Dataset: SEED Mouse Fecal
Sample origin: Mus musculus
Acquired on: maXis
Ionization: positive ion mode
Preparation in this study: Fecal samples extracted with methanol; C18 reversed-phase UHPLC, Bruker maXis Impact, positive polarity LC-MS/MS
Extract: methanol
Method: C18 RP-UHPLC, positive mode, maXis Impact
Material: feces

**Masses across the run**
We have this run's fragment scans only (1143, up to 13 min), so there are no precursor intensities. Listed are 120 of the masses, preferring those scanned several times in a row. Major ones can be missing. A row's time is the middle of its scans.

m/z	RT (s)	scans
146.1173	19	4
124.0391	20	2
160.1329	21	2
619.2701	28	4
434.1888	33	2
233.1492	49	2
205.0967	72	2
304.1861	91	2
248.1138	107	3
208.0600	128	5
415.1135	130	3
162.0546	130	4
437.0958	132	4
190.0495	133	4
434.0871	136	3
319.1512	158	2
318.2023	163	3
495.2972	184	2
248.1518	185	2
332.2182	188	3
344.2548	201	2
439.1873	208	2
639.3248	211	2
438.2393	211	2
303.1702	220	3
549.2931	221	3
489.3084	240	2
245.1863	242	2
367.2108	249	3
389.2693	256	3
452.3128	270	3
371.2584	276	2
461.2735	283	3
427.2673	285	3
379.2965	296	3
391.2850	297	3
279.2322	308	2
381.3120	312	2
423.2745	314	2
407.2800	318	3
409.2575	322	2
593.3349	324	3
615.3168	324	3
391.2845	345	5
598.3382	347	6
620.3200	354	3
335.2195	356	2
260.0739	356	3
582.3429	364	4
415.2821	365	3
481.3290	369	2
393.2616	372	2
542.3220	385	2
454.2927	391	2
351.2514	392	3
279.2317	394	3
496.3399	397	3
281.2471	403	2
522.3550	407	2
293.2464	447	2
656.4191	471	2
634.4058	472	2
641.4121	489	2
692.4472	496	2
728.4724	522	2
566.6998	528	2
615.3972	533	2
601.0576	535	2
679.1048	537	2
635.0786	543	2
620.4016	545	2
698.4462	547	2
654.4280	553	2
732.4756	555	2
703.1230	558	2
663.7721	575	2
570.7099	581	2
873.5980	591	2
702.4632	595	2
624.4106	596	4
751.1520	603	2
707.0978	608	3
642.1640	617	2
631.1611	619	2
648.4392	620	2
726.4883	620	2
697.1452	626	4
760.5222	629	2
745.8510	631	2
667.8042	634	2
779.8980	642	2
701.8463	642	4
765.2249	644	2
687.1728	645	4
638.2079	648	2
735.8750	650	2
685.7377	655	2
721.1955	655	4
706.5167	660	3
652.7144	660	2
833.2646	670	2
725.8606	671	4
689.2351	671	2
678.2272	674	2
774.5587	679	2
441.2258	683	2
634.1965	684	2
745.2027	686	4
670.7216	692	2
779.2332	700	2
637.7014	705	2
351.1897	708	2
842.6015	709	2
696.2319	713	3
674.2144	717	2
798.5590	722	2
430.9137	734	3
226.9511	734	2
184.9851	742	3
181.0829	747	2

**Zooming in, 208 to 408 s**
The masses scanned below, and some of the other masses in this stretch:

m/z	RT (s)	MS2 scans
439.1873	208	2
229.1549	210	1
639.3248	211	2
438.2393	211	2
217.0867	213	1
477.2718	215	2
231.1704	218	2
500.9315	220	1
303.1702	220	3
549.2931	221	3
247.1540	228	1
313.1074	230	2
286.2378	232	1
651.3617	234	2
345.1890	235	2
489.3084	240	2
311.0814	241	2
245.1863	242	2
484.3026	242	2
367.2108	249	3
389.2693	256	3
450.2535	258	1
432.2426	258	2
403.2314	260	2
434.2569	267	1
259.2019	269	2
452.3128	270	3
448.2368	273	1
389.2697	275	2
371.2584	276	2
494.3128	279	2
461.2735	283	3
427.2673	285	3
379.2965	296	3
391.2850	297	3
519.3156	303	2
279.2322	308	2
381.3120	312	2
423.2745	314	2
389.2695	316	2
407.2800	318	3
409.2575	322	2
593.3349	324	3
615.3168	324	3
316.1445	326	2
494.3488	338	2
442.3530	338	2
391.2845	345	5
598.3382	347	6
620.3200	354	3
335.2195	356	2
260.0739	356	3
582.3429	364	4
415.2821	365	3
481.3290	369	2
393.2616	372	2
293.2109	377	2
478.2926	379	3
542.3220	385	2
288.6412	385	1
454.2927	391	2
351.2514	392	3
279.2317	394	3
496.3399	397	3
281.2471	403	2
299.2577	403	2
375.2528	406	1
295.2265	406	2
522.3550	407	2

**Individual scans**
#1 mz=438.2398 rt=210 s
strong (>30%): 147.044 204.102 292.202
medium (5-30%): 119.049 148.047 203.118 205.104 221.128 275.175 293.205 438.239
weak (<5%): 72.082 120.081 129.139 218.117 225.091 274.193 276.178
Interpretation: Dicoumaroyl Spermidine, C25H31N3O4, [M+H]+, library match (level 2). SMILES O=C(C=Cc1ccc(O)cc1)NCCCCNCCCNC(=O)C=Cc1ccc(O)cc1.
Fragment ions:
  m/z 72.082 C4H10N+
  m/z 119.049 C8H7O+
  m/z 129.139 C7H17N2+
  m/z 147.044 C9H7O2+ coumaroyl acylium
  m/z 203.118 C12H15N2O+
  m/z 204.102 C12H14NO2+
  m/z 221.128 C12H17N2O2+
  m/z 275.175 C16H23N2O2+
  m/z 292.202 C16H26N3O2+
  m/z 438.239 C25H32N3O4+ (precursor)

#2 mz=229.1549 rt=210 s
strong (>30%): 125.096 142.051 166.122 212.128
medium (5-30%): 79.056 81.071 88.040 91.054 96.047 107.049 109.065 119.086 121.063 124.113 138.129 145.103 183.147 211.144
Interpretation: Best ion formula, uncertain: C11H21N2O3+. Confidence 0.78.
Fragment ions:
  m/z 81.071 C6H9+
  m/z 88.040 C3H6NO2+
  m/z 91.054 C7H7+
  m/z 107.049 C7H7O+
  m/z 109.065 C7H9O+
  m/z 119.086 C9H11+
  m/z 125.096 C8H13O+
  m/z 142.051 C6H8NO3+ loss of C5H13N
  m/z 166.122 C10H16NO+ loss of CH5NO2
  m/z 211.144 C11H19N2O2+ loss of H2O
  m/z 212.128 C11H18NO3+ loss of NH3

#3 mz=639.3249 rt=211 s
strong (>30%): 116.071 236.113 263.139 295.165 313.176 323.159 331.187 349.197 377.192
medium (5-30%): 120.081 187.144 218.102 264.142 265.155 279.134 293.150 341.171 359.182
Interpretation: Likely formula C30H46N4O11 ([M+H]+, ion C30H47N4O11+). Confidence 0.91. Class: Carboxylic acids and derivatives.
Fragment ions:
  m/z 116.071 C5H10NO2+
  m/z 120.081 C8H10N+
  m/z 187.144 C9H19N2O2+
  m/z 218.102 C9H16NO5+
  m/z 236.113 C9H18NO6+
  m/z 263.139 C14H19N2O3+
  m/z 265.155 C14H21N2O3+
  m/z 279.134 C14H19N2O4+
  m/z 293.150 C15H21N2O4+
  m/z 295.165 C15H23N2O4+
  m/z 313.176 C15H25N2O5+
  m/z 323.159 C16H23N2O5+
  m/z 331.187 C15H27N2O6+
  m/z 341.171 C16H25N2O6+
  m/z 349.197 C15H29N2O7+
  m/z 359.182 C16H27N2O7+
  m/z 377.192 C16H29N2O8+
Ranked candidates for C30H46N4O11 [M+H]+:
  0.09 CC(C)CC(NC(=O)C(NCC(=O)C(O)C(O)C(O)CO)C(C)O)C(=O)NC(Cc1ccccc1)C(=O)N1CCCC1C(=O)O (in silico)
  0.09 CCC(C)C(NC(=O)C(NCC(=O)C(O)C(O)C(O)CO)C(C)O)C(=O)NC(Cc1ccccc1)C(=O)N1CCCC1C(=O)O (in silico)
  0.82 other

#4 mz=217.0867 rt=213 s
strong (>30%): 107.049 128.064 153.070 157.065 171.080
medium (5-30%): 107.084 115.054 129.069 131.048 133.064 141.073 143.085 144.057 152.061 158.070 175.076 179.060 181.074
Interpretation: Composition C13H13O3+; not identified further. Confidence 0.98.
Fragment ions:
  m/z 107.049 C7H7O+
  m/z 115.054 C9H7+
  m/z 133.064 C9H9O+ loss of C4H4O2
  m/z 143.085 C11H11+ loss of C2H2O3
  m/z 144.057 C10H8O+•
  m/z 152.061 C12H8+•
  m/z 153.070 C12H9+ loss of CH2O2 + H2O
  m/z 157.065 C11H9O+ loss of C2H4O2
  m/z 171.080 C12H11O+ loss of CH2O2
  m/z 175.076 C11H11O2+ loss of C2H2O

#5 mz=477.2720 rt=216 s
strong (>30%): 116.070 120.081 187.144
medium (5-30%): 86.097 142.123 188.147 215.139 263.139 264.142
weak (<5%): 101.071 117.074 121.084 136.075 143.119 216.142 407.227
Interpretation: Likely formula C24H36N4O6 ([M+H]+, ion C24H37N4O6+). Confidence 0.99. Class: Polypeptides.
Fragment ions:
  m/z 86.097 C5H12N+
  m/z 116.070 C5H10NO2+
  m/z 120.081 C8H10N+
  m/z 142.123 C8H16NO+
  m/z 187.144 C9H19N2O2+
  m/z 215.139 C10H19N2O3+
  m/z 263.139 C14H19N2O3+
Ranked candidates for C24H36N4O6 [M+H]+:
  0.13 CCC(C)C(NC(=O)C(N)C(C)O)C(=O)NC(Cc1ccccc1)C(=O)N1CCCC1C(=O)O (in silico)
  0.08 CC(C)CC(NC(=O)C(N)C(C)O)C(=O)NC(Cc1ccccc1)C(=O)N1CCCC1C(=O)O (in silico)
  0.79 other

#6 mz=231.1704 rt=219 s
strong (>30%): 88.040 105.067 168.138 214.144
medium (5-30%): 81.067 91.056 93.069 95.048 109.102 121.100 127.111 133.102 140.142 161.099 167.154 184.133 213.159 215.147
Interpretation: Likely formula C11H22N2O3 ([M+H]+, ion C11H23N2O3+). Confidence 0.97. Class: Carboxylic acids and derivatives.
Fragment ions:
  m/z 88.040 C3H6NO2+
  m/z 93.069 C7H9+
  m/z 95.048 C6H7O+
  m/z 127.111 C8H15O+
  m/z 133.102 C10H13+
  m/z 167.154 C10H19N2+ loss of CH2O2 + H2O
  m/z 168.138 C10H18NO+ loss of CH5NO2
  m/z 184.133 C10H18NO2+ loss of CH5NO
  m/z 213.159 C11H21N2O2+ loss of H2O
  m/z 214.144 C11H20NO3+ loss of NH3
Ranked candidates for C11H22N2O3 [M+H]+:
  0.13 CCCCCCCC(=O)NC(CN)C(=O)O (in silico)
  0.08 2-amino-3-(octanoylamino)propanoic acid, CCCCCCCC(=O)NCC(N)C(=O)O
  0.79 other

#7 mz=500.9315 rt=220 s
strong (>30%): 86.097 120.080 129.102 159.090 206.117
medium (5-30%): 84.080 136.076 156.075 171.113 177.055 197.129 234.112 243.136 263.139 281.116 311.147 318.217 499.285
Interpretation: By mass alone: 120.080 C8H10N+, 86.097 C5H12N+, 84.080 C5H10N+.

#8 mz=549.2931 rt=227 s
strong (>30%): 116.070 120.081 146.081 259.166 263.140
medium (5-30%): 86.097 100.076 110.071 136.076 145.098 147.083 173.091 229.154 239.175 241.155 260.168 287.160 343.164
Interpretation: Best ion formula, uncertain: C27H41N4O8+. Confidence 0.63.
Fragment ions:
  m/z 86.097 C5H12N+
  m/z 100.076 C5H10NO+
  m/z 110.071 C5H8N3+
  m/z 116.070 C5H10NO2+
  m/z 120.081 C8H10N+
  m/z 136.076 C8H10NO+
  m/z 146.081 C6H12NO3+
  m/z 173.091 C7H13N2O3+
  m/z 229.154 C11H21N2O3+
  m/z 239.175 C13H23N2O2+
  m/z 241.155 C12H21N2O3+
  m/z 259.166 C12H23N2O4+
  m/z 263.140 C14H19N2O3+
  m/z 287.160 C13H23N2O5+
  m/z 343.164 C19H23N2O4+

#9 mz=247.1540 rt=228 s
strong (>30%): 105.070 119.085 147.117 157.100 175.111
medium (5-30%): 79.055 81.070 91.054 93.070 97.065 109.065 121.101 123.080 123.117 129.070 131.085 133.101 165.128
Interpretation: Likely formula C12H22O5 ([M+H]+, ion C12H23O5+). Confidence 0.92.
Fragment ions:
  m/z 79.055 C6H7+
  m/z 81.070 C6H9+
  m/z 91.054 C7H7+
  m/z 93.070 C7H9+
  m/z 97.065 C6H9O+
  m/z 105.070 C8H9+
  m/z 109.065 C7H9O+
  m/z 119.085 C9H11+
  m/z 121.101 C9H13+
  m/z 123.080 C8H11O+
  m/z 123.117 C9H15+
  m/z 129.070 C10H9+
  m/z 131.085 C10H11+
  m/z 133.101 C10H13+
  m/z 147.117 C11H15+
  m/z 157.100 C12H13+
  m/z 165.128 C11H17O+
  m/z 175.111 C12H15O+

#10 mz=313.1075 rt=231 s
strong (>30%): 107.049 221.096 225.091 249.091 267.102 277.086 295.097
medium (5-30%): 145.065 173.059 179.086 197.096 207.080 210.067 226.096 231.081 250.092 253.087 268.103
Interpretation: Likely formula C18H16O5 ([M+H]+, ion C18H17O5+). Confidence 0.89.
Fragment ions:
  m/z 107.049 C7H7O+
  m/z 145.065 C10H9O+
  m/z 173.059 C11H9O2+
  m/z 179.086 C14H11+
  m/z 197.096 C14H13O+
  m/z 207.080 C15H11O+
  m/z 210.067 C14H10O2+•
  m/z 221.096 C16H13O+ loss of C2H4O4
  m/z 225.091 C15H13O2+ loss of C3H4O3
  m/z 231.081 C17H11O+
  m/z 249.091 C17H13O2+ loss of CH2O2 + H2O
  m/z 267.102 C17H15O3+ loss of CH2O2
  m/z 277.086 C18H13O3+ loss of 2 H2O
  m/z 295.097 C18H15O4+ loss of H2O

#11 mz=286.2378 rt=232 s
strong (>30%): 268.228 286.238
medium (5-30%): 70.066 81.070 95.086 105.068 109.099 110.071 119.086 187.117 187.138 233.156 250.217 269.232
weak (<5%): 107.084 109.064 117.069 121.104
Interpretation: Likely formula C16H31NO3 ([M+H]+, ion C16H32NO3+). Confidence 0.91.
Fragment ions:
  m/z 70.066 C4H8N+
  m/z 81.070 C6H9+
  m/z 95.086 C7H11+
  m/z 117.069 C9H9+
  m/z 119.086 C9H11+
  m/z 250.217 C16H28NO+ loss of 2 H2O
  m/z 268.228 C16H30NO2+ loss of H2O
  m/z 286.238 C16H32NO3+ (precursor)
Ranked candidates for C16H31NO3 [M+H]+:
  0.14 CC1NC(CCCCCCCCCC(=O)O)CCC1O (in silico)
  0.86 other

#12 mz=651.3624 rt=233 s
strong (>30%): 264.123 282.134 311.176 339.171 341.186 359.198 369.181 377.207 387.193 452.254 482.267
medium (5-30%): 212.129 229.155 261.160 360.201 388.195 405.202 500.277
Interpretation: Likely formula C32H50N4O10 ([M+H]+, ion C32H51N4O10+). Confidence 0.94.
Fragment ions:
  m/z 212.129 C11H18NO3+
  m/z 229.155 C11H21N2O3+
  m/z 261.160 C15H21N2O2+
  m/z 264.123 C14H18NO4+
  m/z 282.134 C14H20NO5+
  m/z 311.176 C19H23N2O2+
  m/z 339.171 C20H23N2O3+
  m/z 341.186 C20H25N2O3+
  m/z 359.198 C20H27N2O4+
  m/z 369.181 C21H25N2O4+
  m/z 377.207 C20H29N2O5+
  m/z 387.193 C21H27N2O5+
  m/z 405.202 C21H29N2O6+
  m/z 482.267 C29H38O6+•
  m/z 500.277 C27H38N3O6+
Ranked candidates for C32H50N4O10 [M+H]+:
  0.18 CC(C)CC(NC(=O)C(Cc1ccccc1)NCC(=O)C(O)C(O)C(O)CO)C(=O)NC(CC(C)C)C(=O)N1CCCC1C(=O)O (in silico)
  0.82 other

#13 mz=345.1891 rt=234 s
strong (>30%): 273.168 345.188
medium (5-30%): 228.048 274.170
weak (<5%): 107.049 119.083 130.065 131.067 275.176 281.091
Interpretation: Likely formula C15H30O7 ([M+Na]+, ion C15H30NaO7+). Confidence 0.94.
Ranked candidates for C15H30O7 [M+Na]+:
  0.22 CC(O)COC(C)COC(C)COC(C)COCCC(=O)O
  0.12 CC(O)COC(C)COC(C)COC(C)COC(C)C(=O)O (in silico)
  0.07 CCCCOCCOCCOCCOCCOCCC(=O)O
  0.59 other

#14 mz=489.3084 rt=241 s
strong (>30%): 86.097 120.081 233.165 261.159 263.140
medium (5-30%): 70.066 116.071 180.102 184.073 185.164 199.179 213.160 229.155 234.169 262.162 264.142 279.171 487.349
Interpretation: Likely formula C26H40N4O5 ([M+H]+, ion C26H41N4O5+). Confidence 0.92.
Fragment ions:
  m/z 70.066 C4H8N+
  m/z 86.097 C5H12N+
  m/z 116.071 C5H10NO2+
  m/z 120.081 C8H10N+
  m/z 180.102 C10H14NO2+
  m/z 185.164 C10H21N2O+
  m/z 199.179 C11H23N2O+
  m/z 213.160 C11H21N2O2+
  m/z 229.155 C11H21N2O3+
  m/z 233.165 C14H21N2O+
  m/z 261.159 C15H21N2O2+
  m/z 263.140 C14H19N2O3+
  m/z 279.171 C15H23N2O3+

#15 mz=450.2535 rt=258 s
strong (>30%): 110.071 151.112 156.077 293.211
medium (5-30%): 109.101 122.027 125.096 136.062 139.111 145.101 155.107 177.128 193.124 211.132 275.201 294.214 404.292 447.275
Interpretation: By mass alone: 155.107 C9H15O2+, 151.112 C10H15O+, 145.101 C11H13+, 125.096 C8H13O+, 109.101 C8H13+.

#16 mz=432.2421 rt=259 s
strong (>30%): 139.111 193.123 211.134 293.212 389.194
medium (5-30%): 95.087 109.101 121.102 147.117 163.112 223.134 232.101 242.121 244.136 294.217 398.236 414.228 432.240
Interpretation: Candidate ion formulas, none certain: C21H38NO6S+ 0.62. If right, neutral C21H37NO6S, [M+H]+. If C21H38NO6S+: fragment formulas: 414.228 C21H36NO5S+, 293.212 C18H29O3+, 244.136 C12H22NO2S+, 242.121 C12H20NO2S+, 232.101 C10H18NO3S+, 211.134 C12H19O3+, 193.123 C12H17O2+, 163.112 C11H15O+, 147.117 C11H15+, 139.111 C9H15O+, 121.102 C9H13+, 109.101 C8H13+.

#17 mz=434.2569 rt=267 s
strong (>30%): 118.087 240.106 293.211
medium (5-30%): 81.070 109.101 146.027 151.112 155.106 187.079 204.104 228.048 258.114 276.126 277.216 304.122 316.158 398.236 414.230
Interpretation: Candidate ion formulas, none certain: C21H40NO6S+ 0.40. Losses from the precursor: 2 H2O to 398.236. By mass alone: 151.112 C10H15O+, 118.087 C5H12NO2+, 109.101 C8H13+, 81.070 C6H9+.

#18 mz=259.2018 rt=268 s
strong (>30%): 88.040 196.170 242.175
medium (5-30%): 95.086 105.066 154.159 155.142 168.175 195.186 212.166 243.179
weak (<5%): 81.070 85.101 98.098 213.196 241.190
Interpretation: Likely formula C13H26N2O3 ([M+H]+, ion C13H27N2O3+). Confidence 0.94. Class: Carboxylic acids and derivatives.
Fragment ions:
  m/z 85.101 C6H13+
  m/z 88.040 C3H6NO2+
  m/z 95.086 C7H11+
  m/z 105.066 C3H9N2O2+
  m/z 154.159 C10H20N+
  m/z 168.175 C11H22N+ loss of C2H5NO3
  m/z 195.186 C12H23N2+ loss of CH2O2 + H2O
  m/z 196.170 C12H22NO+ loss of CH5NO2
  m/z 213.196 C12H25N2O+ loss of CH2O2
  m/z 242.175 C13H24NO3+ loss of NH3
Ranked candidates for C13H26N2O3 [M+H]+:
  0.14 CCCCCCCCCC(=O)NCC(N)C(=O)O (in silico)
  0.07 CCCCCCCCCC(=O)NC(CN)C(=O)O (in silico)
  0.79 other

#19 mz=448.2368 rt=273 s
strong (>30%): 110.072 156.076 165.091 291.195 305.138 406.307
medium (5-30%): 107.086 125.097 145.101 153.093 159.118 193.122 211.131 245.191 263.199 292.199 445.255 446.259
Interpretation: By mass alone: 159.118 C12H15+, 156.076 C6H10N3O2+, 145.101 C11H13+, 125.097 C8H13O+, 107.086 C8H11+.

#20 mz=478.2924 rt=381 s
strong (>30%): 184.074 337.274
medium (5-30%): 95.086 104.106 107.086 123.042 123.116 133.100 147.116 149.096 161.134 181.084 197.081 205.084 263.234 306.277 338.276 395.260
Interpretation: Composition C23H45NO7P+; not identified further. Confidence 0.99. Class: Glycerophospholipids.
Fragment ions:
  m/z 95.086 C7H11+
  m/z 104.106 C5H14NO+
  m/z 107.086 C8H11+
  m/z 123.116 C9H15+
  m/z 133.100 C10H13+
  m/z 149.096 C10H13O+
  m/z 184.074 C5H15NO4P+
  m/z 197.081 C10H13O4+
  m/z 205.084 C12H13O3+
  m/z 306.277 C20H36NO+
  m/z 337.274 C21H37O3+

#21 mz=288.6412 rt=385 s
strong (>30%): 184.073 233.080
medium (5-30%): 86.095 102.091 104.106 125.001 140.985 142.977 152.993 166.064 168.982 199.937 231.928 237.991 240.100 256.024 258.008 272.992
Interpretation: By mass alone: 86.095 C5H12N+.

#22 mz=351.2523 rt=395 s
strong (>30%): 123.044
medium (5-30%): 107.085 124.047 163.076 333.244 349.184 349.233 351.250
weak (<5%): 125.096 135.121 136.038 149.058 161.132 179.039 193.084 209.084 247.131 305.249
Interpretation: Likely formula C21H34O4 ([M+H]+, ion C21H35O4+). A better scan would help confirm this. Confidence 0.72.
Fragment ions:
  m/z 107.085 C8H11+
  m/z 123.044 C7H7O2+
  m/z 125.096 C8H13O+
  m/z 305.249 C20H33O2+ loss of CH2O2
  m/z 333.244 C21H33O3+ loss of H2O
  m/z 351.250 C21H35O4+ (precursor)

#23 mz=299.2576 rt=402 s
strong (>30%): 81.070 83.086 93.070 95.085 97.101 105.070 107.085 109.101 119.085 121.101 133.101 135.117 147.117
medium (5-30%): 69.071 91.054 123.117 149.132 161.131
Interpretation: A weak lead: FA 18:1;O, C18H34O3, [M+H]+. Confidence 0.51.
Fragment ions:
  m/z 69.071 C5H9+
  m/z 81.070 C6H9+
  m/z 83.086 C6H11+
  m/z 91.054 C7H7+
  m/z 93.070 C7H9+
  m/z 95.085 C7H11+
  m/z 97.101 C7H13+
  m/z 105.070 C8H9+
  m/z 107.085 C8H11+
  m/z 109.101 C8H13+
  m/z 119.085 C9H11+
  m/z 121.101 C9H13+
  m/z 123.117 C9H15+
  m/z 133.101 C10H13+
  m/z 135.117 C10H15+
  m/z 147.117 C11H15+
  m/z 149.132 C11H17+

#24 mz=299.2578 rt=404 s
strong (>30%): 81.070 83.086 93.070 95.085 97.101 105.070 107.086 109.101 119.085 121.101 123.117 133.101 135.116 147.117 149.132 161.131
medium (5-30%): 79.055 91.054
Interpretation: A weak lead: FA 18:1;O, C18H34O3, [M+H]+. Confidence 0.51.
Fragment ions:
  m/z 81.070 C6H9+
  m/z 83.086 C6H11+
  m/z 91.054 C7H7+
  m/z 93.070 C7H9+
  m/z 95.085 C7H11+
  m/z 97.101 C7H13+
  m/z 105.070 C8H9+
  m/z 107.086 C8H11+
  m/z 109.101 C8H13+
  m/z 119.085 C9H11+
  m/z 121.101 C9H13+
  m/z 123.117 C9H15+
  m/z 133.101 C10H13+
  m/z 135.116 C10H15+
  m/z 147.117 C11H15+
  m/z 149.132 C11H17+
  m/z 161.131 C12H17+

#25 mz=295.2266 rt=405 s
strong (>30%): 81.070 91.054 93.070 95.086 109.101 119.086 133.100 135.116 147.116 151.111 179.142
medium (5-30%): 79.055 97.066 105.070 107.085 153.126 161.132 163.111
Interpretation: Likely formula C18H30O3 ([M+H]+, ion C18H31O3+). Confidence 0.80.
Fragment ions:
  m/z 81.070 C6H9+
  m/z 91.054 C7H7+
  m/z 93.070 C7H9+
  m/z 95.086 C7H11+
  m/z 105.070 C8H9+
  m/z 107.085 C8H11+
  m/z 109.101 C8H13+
  m/z 119.086 C9H11+
  m/z 135.116 C10H15+
  m/z 147.116 C11H15+
  m/z 151.111 C10H15O+
  m/z 161.132 C12H17+
  m/z 163.111 C11H15O+
  m/z 179.142 C12H19O+

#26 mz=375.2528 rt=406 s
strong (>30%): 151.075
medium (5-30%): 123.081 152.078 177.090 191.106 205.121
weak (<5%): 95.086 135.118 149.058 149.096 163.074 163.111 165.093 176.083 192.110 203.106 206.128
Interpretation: Tentatively CC(=CCCC1(C)CCc2cc(O)c(C)c(C)c2O1)CCCC(C)C(=O)O (C23H34O4, [M+H]+). Confidence 0.60.
Fragment ions:
  m/z 123.081 C8H11O+
  m/z 151.075 C9H11O2+
  m/z 177.090 C11H13O2+
  m/z 191.106 C12H15O2+
  m/z 205.121 C13H17O2+
Ranked candidates for C23H34O4 [M+H]+:
  0.60 CC(=CCCC1(C)CCc2cc(O)c(C)c(C)c2O1)CCCC(C)C(=O)O
  0.40 other

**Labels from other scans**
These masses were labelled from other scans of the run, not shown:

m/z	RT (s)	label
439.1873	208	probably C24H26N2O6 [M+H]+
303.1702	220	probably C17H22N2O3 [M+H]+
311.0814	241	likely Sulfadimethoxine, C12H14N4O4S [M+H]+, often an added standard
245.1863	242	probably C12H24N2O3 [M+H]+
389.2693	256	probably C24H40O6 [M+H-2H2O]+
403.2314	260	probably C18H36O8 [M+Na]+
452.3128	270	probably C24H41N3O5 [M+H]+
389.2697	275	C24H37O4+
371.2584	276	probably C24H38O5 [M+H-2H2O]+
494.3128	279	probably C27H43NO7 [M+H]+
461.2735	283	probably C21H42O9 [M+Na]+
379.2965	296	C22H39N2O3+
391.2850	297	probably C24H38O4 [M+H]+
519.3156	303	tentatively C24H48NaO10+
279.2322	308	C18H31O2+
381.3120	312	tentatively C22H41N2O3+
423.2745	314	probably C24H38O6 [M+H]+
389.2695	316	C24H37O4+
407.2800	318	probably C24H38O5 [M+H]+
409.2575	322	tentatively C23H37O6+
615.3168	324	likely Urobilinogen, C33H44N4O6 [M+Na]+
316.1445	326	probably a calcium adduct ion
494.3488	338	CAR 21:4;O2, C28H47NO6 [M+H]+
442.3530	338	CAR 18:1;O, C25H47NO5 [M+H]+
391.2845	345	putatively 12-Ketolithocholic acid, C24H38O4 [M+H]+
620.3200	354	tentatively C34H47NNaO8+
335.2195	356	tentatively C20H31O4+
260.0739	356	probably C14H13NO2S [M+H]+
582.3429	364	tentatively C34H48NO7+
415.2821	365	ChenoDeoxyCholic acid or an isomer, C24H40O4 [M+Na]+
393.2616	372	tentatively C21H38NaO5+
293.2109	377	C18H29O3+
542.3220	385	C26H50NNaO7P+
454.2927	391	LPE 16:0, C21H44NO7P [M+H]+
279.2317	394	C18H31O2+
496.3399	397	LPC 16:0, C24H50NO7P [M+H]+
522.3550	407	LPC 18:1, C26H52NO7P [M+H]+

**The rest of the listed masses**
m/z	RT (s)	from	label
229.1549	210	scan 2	tentatively C11H21N2O3+
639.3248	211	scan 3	probably C30H46N4O11 [M+H]+
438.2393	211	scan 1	putatively Dicoumaroyl Spermidine, C25H31N3O4 [M+H]+
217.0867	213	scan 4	C13H13O3+
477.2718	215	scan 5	probably C24H36N4O6 [M+H]+
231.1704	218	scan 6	probably C11H22N2O3 [M+H]+
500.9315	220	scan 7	unlabelled
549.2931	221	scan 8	tentatively C27H41N4O8+
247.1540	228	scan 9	probably C12H22O5 [M+H]+
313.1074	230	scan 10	probably C18H16O5 [M+H]+
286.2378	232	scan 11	probably C16H31NO3 [M+H]+
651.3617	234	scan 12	probably C32H50N4O10 [M+H]+
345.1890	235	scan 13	probably C15H30O7 [M+Na]+
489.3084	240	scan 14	probably C26H40N4O5 [M+H]+
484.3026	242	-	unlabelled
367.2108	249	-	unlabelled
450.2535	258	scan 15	unlabelled
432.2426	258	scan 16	unlabelled
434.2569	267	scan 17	unlabelled
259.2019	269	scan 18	probably C13H26N2O3 [M+H]+
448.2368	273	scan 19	unlabelled
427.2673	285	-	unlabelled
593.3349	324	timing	probably [M+H]+ of the molecule that gives 615.3168 (likely Urobilinogen)
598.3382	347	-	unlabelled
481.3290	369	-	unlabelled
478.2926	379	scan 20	C23H45NO7P+
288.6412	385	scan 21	unlabelled
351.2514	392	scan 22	probably C21H34O4 [M+H]+
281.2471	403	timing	probably [M+H-H2O]+ of the molecule that gives 299.2577 (tentatively FA 18:1;O)
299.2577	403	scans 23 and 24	tentatively FA 18:1;O, C18H34O3 [M+H]+
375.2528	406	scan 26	tentatively CC(=CCCC1(C)CCc2cc(O)c(C)c(C)c2O1)CCCC(C)C(=O)O, C23H34O4 [M+H]+
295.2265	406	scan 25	probably C18H30O3 [M+H]+

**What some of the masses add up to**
- At 324 s, 2 masses probably come from one molecule, likely Urobilinogen (C33H44N4O6): 615.3168 [M+Na]+ and 593.3349 [M+H]+.
- At 403 s, 2 masses probably come from one molecule, tentatively FA 18:1;O (C18H34O3): 299.2577 [M+H]+ and 281.2471 [M+H-H2O]+.